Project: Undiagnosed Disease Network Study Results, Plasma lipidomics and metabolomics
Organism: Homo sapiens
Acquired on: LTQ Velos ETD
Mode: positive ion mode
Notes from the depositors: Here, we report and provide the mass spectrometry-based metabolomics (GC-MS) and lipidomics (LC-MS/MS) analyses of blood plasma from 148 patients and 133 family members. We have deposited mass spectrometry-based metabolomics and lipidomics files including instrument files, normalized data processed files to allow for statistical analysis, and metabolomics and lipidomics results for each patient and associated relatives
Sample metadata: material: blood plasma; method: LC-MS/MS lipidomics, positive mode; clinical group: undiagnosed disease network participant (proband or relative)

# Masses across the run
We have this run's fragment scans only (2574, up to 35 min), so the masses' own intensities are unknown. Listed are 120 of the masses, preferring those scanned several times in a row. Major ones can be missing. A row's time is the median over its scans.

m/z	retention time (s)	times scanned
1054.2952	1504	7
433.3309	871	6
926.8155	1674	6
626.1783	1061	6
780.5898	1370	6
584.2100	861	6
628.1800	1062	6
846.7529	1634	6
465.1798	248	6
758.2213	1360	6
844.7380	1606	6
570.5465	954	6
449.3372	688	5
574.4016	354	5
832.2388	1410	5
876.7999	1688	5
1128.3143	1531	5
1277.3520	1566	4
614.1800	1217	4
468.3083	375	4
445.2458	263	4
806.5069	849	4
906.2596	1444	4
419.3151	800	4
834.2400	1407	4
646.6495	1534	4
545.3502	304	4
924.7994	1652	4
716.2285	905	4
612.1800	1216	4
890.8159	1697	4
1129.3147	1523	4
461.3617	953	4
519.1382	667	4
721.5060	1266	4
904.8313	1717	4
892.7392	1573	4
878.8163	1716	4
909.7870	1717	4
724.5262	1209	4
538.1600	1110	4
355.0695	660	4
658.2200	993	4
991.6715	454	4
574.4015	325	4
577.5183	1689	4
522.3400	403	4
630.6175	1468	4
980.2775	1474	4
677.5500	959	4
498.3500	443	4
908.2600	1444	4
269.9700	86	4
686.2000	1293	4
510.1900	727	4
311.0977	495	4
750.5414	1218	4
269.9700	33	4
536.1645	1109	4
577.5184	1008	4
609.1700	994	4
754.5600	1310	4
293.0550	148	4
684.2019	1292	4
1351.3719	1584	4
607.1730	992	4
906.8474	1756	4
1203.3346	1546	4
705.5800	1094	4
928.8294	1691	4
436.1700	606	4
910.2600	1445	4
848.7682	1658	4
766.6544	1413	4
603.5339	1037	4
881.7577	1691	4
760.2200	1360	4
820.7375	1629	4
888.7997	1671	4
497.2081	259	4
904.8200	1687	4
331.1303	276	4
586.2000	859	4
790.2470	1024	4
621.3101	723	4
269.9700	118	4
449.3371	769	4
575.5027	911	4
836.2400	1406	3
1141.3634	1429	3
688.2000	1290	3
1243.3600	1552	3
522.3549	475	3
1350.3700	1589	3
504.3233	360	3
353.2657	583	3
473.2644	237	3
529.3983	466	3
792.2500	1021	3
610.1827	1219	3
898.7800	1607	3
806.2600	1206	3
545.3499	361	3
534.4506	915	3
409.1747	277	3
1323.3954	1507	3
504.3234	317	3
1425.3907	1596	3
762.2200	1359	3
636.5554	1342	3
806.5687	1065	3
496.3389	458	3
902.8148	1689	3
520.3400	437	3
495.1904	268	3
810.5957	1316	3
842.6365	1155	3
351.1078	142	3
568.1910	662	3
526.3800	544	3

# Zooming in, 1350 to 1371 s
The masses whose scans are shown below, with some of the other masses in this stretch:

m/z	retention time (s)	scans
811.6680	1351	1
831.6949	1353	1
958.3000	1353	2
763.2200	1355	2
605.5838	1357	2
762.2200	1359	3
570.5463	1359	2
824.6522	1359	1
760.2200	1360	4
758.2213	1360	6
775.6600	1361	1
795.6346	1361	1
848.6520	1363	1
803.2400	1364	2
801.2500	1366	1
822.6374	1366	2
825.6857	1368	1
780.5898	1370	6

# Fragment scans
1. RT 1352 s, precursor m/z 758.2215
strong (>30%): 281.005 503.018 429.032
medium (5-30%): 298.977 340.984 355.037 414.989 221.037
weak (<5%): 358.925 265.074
Reads as siloxane background ion. This scan alone may not settle the call. (p = 0.93)

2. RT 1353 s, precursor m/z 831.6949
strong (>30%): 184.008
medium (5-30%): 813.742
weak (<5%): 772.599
Ion C47H96N2O7P+, likely [M+H]+ of C47H95N2O7P; structure open. This scan alone may not settle the call. (p = 0.75)

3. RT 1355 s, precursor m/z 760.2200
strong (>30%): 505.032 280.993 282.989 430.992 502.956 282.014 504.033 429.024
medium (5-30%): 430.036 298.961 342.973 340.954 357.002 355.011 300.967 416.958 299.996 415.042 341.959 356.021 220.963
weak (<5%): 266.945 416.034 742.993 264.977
Reads as siloxane background ion. This scan alone may not settle the call. (p = 0.93)

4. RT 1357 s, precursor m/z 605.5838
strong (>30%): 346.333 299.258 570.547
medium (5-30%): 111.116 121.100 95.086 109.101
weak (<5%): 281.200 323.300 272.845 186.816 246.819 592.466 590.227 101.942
Reads as inorganic or metal-containing ion. This scan alone may not settle the call. (p = 0.78)

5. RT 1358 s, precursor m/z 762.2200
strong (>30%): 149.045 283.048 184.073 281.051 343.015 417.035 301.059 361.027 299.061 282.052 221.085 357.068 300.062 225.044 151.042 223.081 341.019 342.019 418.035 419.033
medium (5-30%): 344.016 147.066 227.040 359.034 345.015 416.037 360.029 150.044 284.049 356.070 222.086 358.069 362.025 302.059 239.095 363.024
Fragments with one fitting formula: 149.045 C5H9O5+, 147.066 C6H11O4+.

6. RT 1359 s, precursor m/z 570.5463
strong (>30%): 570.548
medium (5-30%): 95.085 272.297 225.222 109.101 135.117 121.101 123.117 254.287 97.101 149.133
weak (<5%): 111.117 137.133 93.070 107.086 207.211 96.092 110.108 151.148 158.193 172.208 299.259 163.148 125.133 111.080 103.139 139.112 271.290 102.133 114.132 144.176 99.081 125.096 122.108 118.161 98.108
Fragments with one fitting formula: 163.148 C12H19+, 151.148 C11H19+, 149.133 C11H17+, 139.112 C9H15O+, 137.133 C10H17+, 135.117 C10H15+, 123.117 C9H15+, 121.101 C9H13+, 111.117 C8H15+, 111.080 C7H11O+, 109.101 C8H13+, 107.086 C8H11+, 97.101 C7H13+, 95.085 C7H11+, 93.070 C7H9+.

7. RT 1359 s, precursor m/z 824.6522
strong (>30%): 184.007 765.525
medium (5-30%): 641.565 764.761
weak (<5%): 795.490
Tentative composition C48H91NO7P+. This scan alone may not settle the call. (p = 0.79)

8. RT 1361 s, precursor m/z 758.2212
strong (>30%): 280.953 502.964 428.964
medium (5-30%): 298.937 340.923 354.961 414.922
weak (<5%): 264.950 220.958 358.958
Reads as siloxane background ion. This scan alone may not settle the call. (p = 0.93)

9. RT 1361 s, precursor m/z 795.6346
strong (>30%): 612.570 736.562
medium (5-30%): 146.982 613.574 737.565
Ion C44H89N2NaO6P+, likely [M+Na]+ of C44H89N2O6P; structure open. (p = 0.78). Class: Sphingolipids.
Annotated peaks:
- m/z 736.562 C41H80NNaO6P+ loss of C3H9N
- m/z 146.982 C2H5NaO4P+

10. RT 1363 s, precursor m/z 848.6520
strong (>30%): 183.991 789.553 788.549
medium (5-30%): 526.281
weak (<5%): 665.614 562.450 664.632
Tentative composition C50H91NO7P+. This scan alone may not settle the call. Some main peaks are unassigned, so the spectrum may be mixed.

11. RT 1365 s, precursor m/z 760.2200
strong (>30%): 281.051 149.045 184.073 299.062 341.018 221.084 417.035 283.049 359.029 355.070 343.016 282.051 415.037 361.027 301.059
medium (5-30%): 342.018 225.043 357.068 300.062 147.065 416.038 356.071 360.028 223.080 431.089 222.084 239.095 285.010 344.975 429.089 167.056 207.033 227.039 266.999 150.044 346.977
Fragments with one fitting formula: 149.045 C5H9O5+, 147.065 C6H11O4+.

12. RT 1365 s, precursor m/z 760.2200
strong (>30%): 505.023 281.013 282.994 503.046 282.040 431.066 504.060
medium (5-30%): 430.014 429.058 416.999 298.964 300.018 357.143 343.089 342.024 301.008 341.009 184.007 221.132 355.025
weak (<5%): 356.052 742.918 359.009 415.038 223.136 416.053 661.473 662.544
Reads as siloxane background ion. This scan alone may not settle the call. (p = 0.93)

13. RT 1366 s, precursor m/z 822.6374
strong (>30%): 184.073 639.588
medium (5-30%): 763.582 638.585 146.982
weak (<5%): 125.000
A weak lead: PC O-40:5, C48H88NO7P, [M+H]+. (p = 0.56).
Annotated peaks:
- m/z 639.588 C47H75+
- m/z 638.585 C43H76NO2+
- m/z 184.073 C5H15NO4P+

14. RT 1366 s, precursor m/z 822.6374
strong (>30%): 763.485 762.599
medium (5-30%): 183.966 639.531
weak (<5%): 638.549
Tentative composition C48H89NO7P+. This scan alone may not settle the call. Some main peaks are unassigned, so the spectrum may be mixed.

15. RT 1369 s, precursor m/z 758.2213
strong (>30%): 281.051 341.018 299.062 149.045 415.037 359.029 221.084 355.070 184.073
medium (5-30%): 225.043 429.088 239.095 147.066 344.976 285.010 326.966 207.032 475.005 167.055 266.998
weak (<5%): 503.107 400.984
Fragments with one fitting formula: 149.045 C5H9O5+, 147.066 C6H11O4+.

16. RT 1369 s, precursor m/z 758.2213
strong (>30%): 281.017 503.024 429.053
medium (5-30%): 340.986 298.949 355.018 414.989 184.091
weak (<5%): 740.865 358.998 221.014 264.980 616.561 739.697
Reads as siloxane background ion. This scan alone may not settle the call. (p = 0.93)

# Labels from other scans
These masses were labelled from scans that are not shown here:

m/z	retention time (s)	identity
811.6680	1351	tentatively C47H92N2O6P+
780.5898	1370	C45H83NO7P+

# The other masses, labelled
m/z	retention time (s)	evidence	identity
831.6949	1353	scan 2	probably C47H95N2O7P [M+H]+
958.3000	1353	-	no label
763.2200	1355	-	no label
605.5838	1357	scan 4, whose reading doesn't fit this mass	no label
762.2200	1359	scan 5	no label
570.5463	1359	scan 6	no label
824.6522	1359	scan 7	tentatively C48H91NO7P+
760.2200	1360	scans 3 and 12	probably a siloxane background ion
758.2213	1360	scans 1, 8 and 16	probably a siloxane background ion
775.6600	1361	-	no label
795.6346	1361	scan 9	probably C44H89N2O6P [M+Na]+
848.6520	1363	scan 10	tentatively C50H91NO7P+ (the spectrum may be mixed)
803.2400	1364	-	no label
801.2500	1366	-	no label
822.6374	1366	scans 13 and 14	tentatively PC O-40:5, C48H88NO7P [M+H]+
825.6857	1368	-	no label